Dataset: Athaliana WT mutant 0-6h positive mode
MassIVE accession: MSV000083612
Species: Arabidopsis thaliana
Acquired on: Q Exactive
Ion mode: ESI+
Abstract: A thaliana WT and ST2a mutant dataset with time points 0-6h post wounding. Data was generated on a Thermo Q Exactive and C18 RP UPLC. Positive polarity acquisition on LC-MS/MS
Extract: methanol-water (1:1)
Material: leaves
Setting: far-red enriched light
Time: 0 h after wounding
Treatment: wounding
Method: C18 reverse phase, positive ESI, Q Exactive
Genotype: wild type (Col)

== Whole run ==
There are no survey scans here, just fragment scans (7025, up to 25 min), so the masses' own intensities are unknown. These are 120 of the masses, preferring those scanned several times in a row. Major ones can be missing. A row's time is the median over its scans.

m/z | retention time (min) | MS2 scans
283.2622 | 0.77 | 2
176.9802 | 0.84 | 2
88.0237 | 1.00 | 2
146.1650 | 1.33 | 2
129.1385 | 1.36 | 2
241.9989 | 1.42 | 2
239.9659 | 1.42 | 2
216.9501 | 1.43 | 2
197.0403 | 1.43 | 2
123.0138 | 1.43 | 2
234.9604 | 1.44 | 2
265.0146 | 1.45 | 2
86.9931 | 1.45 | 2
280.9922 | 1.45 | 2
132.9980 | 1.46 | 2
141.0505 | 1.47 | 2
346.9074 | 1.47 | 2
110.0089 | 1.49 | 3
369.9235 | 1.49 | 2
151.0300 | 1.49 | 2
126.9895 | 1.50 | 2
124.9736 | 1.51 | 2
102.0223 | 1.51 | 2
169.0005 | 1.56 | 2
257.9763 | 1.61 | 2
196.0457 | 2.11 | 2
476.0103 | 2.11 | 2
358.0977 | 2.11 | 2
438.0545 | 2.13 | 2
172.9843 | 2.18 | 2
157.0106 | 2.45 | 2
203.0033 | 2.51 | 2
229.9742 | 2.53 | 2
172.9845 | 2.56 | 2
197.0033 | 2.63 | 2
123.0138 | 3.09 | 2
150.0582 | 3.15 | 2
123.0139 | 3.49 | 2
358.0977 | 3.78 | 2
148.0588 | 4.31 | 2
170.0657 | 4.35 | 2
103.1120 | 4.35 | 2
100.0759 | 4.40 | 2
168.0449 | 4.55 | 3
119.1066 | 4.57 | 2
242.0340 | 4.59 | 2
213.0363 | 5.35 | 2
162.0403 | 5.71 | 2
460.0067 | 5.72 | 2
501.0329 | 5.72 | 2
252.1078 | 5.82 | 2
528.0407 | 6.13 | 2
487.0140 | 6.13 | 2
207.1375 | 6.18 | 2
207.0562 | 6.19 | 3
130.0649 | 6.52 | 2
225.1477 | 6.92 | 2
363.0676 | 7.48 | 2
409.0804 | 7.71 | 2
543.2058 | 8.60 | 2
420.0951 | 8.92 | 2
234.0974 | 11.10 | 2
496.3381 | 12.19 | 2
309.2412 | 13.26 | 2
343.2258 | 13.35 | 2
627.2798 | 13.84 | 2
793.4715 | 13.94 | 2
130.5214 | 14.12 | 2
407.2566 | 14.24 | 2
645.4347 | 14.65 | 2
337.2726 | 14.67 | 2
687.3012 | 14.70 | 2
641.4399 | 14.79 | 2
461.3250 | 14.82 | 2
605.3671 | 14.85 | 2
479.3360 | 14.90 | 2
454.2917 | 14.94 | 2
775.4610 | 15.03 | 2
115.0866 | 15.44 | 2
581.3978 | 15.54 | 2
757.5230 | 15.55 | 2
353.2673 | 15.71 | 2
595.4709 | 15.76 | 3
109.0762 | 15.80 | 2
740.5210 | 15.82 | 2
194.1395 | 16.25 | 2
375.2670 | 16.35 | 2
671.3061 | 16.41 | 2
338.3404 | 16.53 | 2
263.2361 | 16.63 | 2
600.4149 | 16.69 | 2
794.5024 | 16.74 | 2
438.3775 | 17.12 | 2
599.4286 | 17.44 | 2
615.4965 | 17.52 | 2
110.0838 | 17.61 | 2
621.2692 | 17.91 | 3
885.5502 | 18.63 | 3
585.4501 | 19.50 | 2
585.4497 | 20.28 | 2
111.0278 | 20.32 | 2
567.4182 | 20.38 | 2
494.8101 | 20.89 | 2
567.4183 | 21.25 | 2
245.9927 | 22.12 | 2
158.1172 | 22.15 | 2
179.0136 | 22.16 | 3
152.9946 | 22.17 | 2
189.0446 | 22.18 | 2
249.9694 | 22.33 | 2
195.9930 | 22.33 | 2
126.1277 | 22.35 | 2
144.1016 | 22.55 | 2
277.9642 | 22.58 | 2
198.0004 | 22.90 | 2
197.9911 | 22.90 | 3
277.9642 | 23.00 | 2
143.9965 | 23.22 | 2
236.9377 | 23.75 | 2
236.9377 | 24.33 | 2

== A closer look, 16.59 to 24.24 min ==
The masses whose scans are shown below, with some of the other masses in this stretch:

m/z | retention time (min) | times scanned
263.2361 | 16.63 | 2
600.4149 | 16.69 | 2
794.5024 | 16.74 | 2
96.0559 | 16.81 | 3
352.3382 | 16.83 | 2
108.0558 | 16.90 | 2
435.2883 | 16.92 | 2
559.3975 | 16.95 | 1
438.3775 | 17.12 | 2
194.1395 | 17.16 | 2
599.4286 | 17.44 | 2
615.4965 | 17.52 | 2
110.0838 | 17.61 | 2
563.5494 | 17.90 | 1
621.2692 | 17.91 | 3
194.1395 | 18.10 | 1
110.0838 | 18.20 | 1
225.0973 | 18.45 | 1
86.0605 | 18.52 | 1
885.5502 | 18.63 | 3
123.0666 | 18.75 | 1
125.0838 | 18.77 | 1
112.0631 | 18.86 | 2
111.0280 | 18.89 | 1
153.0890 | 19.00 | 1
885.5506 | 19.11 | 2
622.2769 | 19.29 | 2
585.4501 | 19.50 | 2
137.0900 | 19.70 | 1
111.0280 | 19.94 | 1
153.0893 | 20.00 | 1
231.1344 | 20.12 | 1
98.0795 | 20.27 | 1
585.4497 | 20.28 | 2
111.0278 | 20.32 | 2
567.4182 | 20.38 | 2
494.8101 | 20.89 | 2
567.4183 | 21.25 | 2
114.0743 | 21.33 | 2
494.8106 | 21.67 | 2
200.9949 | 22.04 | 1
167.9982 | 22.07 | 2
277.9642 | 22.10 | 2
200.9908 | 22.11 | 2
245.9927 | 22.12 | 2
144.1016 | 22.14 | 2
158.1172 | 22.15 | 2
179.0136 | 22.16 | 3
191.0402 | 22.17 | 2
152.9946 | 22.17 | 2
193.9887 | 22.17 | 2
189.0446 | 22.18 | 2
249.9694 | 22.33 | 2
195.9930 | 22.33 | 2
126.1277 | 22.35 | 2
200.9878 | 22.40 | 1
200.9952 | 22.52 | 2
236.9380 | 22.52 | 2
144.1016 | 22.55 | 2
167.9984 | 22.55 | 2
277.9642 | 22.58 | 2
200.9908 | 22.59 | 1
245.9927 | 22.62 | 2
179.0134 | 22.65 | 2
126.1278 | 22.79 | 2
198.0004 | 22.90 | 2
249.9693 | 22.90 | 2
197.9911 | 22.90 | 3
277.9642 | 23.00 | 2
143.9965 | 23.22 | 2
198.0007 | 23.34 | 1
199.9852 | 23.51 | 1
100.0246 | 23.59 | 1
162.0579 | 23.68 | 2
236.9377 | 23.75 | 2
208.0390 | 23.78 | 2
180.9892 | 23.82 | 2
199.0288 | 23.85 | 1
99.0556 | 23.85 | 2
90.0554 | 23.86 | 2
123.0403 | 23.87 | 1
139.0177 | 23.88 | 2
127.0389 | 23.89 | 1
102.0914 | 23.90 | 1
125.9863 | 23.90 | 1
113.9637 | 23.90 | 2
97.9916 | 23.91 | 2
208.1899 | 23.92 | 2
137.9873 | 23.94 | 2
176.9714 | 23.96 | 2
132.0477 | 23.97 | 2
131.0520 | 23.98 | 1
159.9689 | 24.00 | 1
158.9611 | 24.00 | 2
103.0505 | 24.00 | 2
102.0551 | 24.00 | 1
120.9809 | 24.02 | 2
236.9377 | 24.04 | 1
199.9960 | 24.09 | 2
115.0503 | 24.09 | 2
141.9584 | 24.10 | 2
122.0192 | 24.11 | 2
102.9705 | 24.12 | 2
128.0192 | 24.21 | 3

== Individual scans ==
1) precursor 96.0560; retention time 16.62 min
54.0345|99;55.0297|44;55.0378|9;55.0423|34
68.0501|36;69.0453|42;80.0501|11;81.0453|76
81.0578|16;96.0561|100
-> Best ion formula, uncertain: C4H6N3+. Confidence 0.70.
Peak formulas, by exact mass: 54.0345 = C3H4N+; 55.0297 = C2H3N2+; 69.0453 = C3H5N2+; 96.0561 = C4H6N3+ (precursor)
Chance of each structure for C4H5N3 [M+H]+: 2-aminopyrimidine, Nc1ncccn1 0.14; other 0.86

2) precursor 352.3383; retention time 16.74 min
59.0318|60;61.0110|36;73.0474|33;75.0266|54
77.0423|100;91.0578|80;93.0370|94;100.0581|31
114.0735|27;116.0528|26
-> Unassigned.

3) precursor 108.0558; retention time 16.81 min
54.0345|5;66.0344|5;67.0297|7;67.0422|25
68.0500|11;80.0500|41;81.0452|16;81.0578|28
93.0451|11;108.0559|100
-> Ion C5H6N3+, likely [M+H]+ of C5H5N3; structure open.

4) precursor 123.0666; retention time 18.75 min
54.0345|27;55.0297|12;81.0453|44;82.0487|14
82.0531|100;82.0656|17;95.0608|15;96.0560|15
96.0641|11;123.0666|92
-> Ranked ion formulas (unconfirmed): C5H7N4+ 0.81. If right, neutral C5H6N4, [M+H]+. If C5H7N4+: peaks explained: 96.0560 C4H6N3+, 81.0453 C4H5N2+, 55.0297 C2H3N2+, 54.0345 C3H4N+. Neutral losses: HCN to 96.0560.

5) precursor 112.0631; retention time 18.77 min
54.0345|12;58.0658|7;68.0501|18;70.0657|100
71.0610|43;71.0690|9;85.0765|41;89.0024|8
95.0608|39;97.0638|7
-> Fragments with one fitting formula: 95.0608 C5H7N2+, 71.0610 C3H7N2+, 70.0657 C4H8N+, 68.0501 C4H6N+, 58.0658 C3H8N+, 54.0345 C3H4N+. Possible markers: 70.0657 (proline immonium).

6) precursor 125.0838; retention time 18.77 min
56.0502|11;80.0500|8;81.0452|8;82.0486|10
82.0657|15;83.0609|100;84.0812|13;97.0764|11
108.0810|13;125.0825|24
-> Fragments with one fitting formula: 108.0810 C7H10N+, 97.0764 C5H9N2+, 84.0812 C5H10N+, 83.0609 C4H7N2+, 82.0657 C5H8N+, 81.0452 C4H5N2+, 80.0500 C5H6N+, 56.0502 C3H6N+.

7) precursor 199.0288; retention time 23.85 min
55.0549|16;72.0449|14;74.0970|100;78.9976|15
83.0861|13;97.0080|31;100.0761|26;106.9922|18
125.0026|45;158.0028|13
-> Fragments with one fitting formula: 72.0449 C3H6NO+, 55.0549 C4H7+.

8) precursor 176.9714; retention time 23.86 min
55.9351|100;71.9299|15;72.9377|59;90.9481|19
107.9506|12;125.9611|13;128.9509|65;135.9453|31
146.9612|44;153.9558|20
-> Reads as inorganic or metal-containing ion. Confidence 0.80.

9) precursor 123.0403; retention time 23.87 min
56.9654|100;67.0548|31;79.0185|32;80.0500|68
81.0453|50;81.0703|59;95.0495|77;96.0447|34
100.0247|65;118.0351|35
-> Likely magnesium adduct ion: MgC4H7N2O+. This scan alone may not settle the call. Confidence 0.90.

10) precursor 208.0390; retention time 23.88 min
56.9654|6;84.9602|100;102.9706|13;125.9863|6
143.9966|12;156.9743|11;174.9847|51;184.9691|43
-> Reads as inorganic or metal-containing ion. Confidence 0.80.

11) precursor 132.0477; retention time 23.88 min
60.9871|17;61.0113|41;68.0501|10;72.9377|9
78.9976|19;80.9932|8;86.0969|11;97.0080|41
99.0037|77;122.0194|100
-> Best ion formula, uncertain: C5H10NOS+. Much of the strong signal is not assigned to this ion.

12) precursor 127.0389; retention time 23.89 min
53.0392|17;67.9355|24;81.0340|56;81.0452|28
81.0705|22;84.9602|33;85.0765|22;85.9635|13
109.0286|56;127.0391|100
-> Ion formula C6H7O3+; adduct and structure open.

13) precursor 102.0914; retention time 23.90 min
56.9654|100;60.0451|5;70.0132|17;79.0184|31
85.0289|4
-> Best ion formula, uncertain: C5H12NO+. The call may need more than this one scan. Much of the strong signal is not assigned to this ion.

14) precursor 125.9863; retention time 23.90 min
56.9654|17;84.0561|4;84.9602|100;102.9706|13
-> Likely calcium adduct ion: CaC3H4NO2+. Confidence 0.65.

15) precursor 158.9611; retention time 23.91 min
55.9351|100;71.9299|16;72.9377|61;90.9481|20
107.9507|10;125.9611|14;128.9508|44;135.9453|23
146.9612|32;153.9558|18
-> Reads as inorganic or metal-containing ion. Confidence 0.80.

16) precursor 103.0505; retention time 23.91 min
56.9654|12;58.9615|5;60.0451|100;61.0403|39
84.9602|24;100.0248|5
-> Best ion formula, uncertain: C3H7N2O2+. The call may need more than this one scan. Confidence 0.72.
Peak formulas, by exact mass: 60.0451 = C2H6NO+
Chance of each structure for C3H6N2O2 [M+H]+: Acetylurea, CC(=O)NC(N)=O 0.50; other 0.50

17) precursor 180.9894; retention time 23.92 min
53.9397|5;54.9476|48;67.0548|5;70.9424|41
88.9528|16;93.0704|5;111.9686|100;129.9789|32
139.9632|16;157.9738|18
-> Reads as inorganic or metal-containing ion. This scan alone may not settle the call. Confidence 0.78.

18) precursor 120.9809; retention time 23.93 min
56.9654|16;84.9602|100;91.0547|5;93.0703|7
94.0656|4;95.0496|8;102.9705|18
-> Reads as inorganic or metal-containing ion. Confidence 0.80.

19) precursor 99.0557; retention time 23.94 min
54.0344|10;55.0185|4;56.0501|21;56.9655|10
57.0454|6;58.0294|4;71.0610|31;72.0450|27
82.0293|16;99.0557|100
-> Ion C4H7N2O+, likely [M+H]+ of C4H6N2O; structure open. Confidence 0.85.
Peak formulas, by exact mass: 54.0344 = C3H4N+; 55.0185 = C3H3O+; 56.0501 = C3H6N+; 57.0454 = C2H5N2+; 58.0294 = C2H4NO+; 71.0610 = C3H7N2+; 72.0450 = C3H6NO+; 82.0293 = C4H4NO+; 99.0557 = C4H7N2O+ (precursor)

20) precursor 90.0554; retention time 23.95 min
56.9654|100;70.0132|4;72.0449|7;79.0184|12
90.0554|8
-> Best ion formula, uncertain: C3H8NO2+. Much of the strong signal is not assigned to this ion.

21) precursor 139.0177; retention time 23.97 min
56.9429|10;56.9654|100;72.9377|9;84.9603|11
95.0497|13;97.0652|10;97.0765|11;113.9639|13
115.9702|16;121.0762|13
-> Likely calcium adduct ion: CaC4H7N2O+. This scan alone may not settle the call. Confidence 0.77.

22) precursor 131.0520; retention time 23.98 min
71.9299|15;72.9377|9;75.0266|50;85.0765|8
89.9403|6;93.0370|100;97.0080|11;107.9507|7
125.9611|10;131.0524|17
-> Best ion formula, uncertain: C6H11OS+. The call may need more than this one scan. Confidence 0.76.
Peak formulas, by exact mass: 75.0266 = C3H7S+; 93.0370 = C3H9OS+; 131.0524 = C6H11OS+ (precursor)

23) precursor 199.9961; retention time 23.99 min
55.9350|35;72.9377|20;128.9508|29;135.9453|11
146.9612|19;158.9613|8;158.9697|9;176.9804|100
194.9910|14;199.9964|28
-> Reads as inorganic or metal-containing ion. Confidence 0.80.

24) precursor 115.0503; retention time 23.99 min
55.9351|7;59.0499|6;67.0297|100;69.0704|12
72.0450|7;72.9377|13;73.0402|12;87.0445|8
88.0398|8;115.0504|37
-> Best ion formula, uncertain: C4H7N2O2+. Confidence 0.66.
Peak formulas, by exact mass: 59.0499 = C3H7O+; 67.0297 = C3H3N2+; 72.0450 = C3H6NO+; 73.0402 = C2H5N2O+; 88.0398 = C3H6NO2+; 115.0504 = C4H7N2O2+ (precursor)

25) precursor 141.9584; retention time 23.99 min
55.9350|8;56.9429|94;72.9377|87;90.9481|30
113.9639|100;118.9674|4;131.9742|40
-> Reads as inorganic or metal-containing ion. Confidence 0.80.

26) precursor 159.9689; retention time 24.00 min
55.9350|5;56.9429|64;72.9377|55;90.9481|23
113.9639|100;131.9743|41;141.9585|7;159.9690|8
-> Reads as inorganic or metal-containing ion. Confidence 0.80.

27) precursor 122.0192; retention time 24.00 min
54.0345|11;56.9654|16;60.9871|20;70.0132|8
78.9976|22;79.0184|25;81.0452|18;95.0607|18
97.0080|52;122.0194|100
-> No annotation.

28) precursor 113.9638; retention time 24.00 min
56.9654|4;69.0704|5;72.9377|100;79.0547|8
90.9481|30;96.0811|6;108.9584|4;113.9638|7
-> Likely iron adduct ion: FeC2H4NO+. Confidence 0.97.

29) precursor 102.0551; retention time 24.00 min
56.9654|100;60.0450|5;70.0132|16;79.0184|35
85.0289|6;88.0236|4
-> Best ion formula, uncertain: C4H8NO2+. Much of the strong signal is not assigned to this ion.

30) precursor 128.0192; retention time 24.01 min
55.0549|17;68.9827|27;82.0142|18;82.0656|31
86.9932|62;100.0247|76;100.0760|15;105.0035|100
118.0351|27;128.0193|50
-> Likely magnesium adduct ion: MgC3H6NO3+. Confidence 0.87.

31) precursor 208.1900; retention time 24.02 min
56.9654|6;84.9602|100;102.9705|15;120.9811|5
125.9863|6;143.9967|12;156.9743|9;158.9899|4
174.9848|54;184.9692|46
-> Reads as inorganic or metal-containing ion. Confidence 0.80.

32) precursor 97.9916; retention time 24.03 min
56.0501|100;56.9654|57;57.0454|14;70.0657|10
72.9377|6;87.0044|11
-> Likely magnesium adduct ion: MgC2H4NS+. This scan alone may not settle the call. Confidence 0.89.

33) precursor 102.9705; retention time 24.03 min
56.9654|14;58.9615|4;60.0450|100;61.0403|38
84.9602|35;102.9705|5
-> Likely calcium adduct ion: CaC2H2NNa+. Confidence 0.59.

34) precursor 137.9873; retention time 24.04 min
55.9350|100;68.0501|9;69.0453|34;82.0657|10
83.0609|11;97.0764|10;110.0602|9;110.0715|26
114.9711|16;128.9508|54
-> Likely iron adduct ion: FeC4H6N2+. Confidence 0.96.

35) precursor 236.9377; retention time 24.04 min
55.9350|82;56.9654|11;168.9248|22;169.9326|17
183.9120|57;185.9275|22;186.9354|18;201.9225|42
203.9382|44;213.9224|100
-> Reads as inorganic or metal-containing ion. Confidence 0.80.

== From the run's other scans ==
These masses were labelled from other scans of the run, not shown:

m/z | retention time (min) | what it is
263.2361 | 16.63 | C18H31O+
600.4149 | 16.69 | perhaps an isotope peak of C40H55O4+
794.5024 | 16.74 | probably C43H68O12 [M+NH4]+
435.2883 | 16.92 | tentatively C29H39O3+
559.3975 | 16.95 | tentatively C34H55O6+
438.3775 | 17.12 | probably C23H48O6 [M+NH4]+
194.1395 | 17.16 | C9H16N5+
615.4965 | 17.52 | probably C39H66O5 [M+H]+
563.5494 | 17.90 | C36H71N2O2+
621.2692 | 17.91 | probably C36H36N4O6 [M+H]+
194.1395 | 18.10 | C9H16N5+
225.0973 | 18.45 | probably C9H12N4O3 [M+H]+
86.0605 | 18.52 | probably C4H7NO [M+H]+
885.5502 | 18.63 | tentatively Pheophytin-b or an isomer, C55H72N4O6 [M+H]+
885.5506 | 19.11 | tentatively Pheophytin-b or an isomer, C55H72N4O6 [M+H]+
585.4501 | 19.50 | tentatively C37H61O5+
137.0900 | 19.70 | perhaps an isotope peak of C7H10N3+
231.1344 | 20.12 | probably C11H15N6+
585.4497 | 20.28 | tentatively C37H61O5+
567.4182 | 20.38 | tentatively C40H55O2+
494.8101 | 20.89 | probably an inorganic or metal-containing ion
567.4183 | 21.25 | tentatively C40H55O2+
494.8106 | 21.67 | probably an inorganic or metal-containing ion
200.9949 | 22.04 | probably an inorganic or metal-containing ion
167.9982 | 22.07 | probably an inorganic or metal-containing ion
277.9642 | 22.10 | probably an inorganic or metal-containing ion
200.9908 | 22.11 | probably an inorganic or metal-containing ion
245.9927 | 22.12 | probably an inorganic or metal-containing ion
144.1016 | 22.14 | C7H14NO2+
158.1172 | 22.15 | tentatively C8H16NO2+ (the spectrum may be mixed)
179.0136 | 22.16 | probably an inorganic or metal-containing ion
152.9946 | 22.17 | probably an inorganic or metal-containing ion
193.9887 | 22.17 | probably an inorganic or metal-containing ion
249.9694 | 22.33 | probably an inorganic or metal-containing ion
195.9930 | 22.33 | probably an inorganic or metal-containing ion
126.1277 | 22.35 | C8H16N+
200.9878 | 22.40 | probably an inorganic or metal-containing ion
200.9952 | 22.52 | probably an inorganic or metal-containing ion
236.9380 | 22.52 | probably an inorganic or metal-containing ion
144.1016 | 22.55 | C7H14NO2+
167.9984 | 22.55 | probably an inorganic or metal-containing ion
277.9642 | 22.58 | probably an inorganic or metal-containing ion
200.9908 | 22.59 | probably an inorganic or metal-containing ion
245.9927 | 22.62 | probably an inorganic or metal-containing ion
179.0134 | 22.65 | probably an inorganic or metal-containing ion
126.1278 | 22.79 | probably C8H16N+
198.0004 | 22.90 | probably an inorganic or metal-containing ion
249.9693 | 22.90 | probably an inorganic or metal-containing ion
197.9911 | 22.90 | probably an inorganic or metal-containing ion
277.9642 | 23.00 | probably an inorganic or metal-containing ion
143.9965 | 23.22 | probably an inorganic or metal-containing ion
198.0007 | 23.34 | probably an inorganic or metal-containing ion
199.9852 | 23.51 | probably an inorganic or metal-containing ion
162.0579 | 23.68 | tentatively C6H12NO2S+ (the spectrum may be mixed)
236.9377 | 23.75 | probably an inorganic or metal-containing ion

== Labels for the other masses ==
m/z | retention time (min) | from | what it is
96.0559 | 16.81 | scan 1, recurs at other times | tentatively C4H6N3+ (perhaps background, or a peak's tail)
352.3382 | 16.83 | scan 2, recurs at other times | unlabelled (perhaps background, or a peak's tail)
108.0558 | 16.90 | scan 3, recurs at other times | probably C5H5N3 [M+H]+ (perhaps background, or a peak's tail)
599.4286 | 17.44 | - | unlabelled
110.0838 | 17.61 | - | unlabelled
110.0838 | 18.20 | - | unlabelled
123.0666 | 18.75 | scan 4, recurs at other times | unlabelled (perhaps background, or a peak's tail)
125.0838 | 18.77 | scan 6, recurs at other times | unlabelled (perhaps background, or a peak's tail)
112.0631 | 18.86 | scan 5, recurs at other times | unlabelled (perhaps background, or a peak's tail)
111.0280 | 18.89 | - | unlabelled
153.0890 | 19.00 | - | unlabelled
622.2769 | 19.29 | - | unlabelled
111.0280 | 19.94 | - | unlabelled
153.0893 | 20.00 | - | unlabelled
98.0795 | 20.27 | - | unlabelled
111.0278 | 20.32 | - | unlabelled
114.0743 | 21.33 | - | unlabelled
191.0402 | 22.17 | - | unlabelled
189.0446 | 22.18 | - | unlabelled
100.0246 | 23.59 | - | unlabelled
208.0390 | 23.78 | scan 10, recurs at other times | probably an inorganic or metal-containing ion (perhaps background, or a peak's tail)
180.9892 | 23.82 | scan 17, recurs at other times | probably an inorganic or metal-containing ion (perhaps background, or a peak's tail)
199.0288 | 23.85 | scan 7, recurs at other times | unlabelled (perhaps background, or a peak's tail)
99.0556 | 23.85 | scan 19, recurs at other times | probably C4H6N2O [M+H]+ (perhaps background, or a peak's tail)
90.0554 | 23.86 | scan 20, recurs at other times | tentatively C3H8NO2+ (the spectrum may be mixed) (perhaps background, or a peak's tail)
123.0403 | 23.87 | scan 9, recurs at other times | probably a magnesium adduct ion (perhaps background, or a peak's tail)
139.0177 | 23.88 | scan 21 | probably a calcium adduct ion
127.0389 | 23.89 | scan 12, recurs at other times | probably C6H7O3+ (perhaps background, or a peak's tail)
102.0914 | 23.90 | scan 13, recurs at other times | tentatively C5H12NO+ (the spectrum may be mixed) (perhaps background, or a peak's tail)
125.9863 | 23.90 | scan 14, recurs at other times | probably a calcium adduct ion (perhaps background, or a peak's tail)
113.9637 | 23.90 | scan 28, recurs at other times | probably an iron adduct ion (perhaps background, or a peak's tail)
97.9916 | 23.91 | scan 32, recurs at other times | probably a magnesium adduct ion (perhaps background, or a peak's tail)
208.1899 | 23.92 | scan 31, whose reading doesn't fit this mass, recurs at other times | unlabelled (perhaps background, or a peak's tail)
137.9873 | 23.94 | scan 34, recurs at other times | probably an iron adduct ion (perhaps background, or a peak's tail)
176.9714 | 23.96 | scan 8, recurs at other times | probably an inorganic or metal-containing ion (perhaps background, or a peak's tail)
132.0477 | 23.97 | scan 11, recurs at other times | tentatively C5H10NOS+ (the spectrum may be mixed) (perhaps background, or a peak's tail)
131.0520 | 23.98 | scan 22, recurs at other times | tentatively C6H11OS+ (perhaps background, or a peak's tail)
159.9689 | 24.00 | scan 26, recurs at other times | probably an inorganic or metal-containing ion (perhaps background, or a peak's tail)
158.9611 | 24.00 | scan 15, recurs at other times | probably an inorganic or metal-containing ion (perhaps background, or a peak's tail)
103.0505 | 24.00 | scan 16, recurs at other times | tentatively C3H7N2O2+ (perhaps background, or a peak's tail)
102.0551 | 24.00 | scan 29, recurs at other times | tentatively C4H8NO2+ (the spectrum may be mixed) (perhaps background, or a peak's tail)
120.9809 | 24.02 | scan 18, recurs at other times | probably an inorganic or metal-containing ion (perhaps background, or a peak's tail)
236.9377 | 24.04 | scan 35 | probably an inorganic or metal-containing ion
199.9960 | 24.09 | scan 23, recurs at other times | probably an inorganic or metal-containing ion (perhaps background, or a peak's tail)
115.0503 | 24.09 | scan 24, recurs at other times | tentatively C4H7N2O2+ (perhaps background, or a peak's tail)
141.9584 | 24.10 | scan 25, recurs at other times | probably an inorganic or metal-containing ion (perhaps background, or a peak's tail)
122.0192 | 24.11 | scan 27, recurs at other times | unlabelled (perhaps background, or a peak's tail)
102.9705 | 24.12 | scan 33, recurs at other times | probably a calcium adduct ion (perhaps background, or a peak's tail)
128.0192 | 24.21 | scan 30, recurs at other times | probably a magnesium adduct ion (perhaps background, or a peak's tail)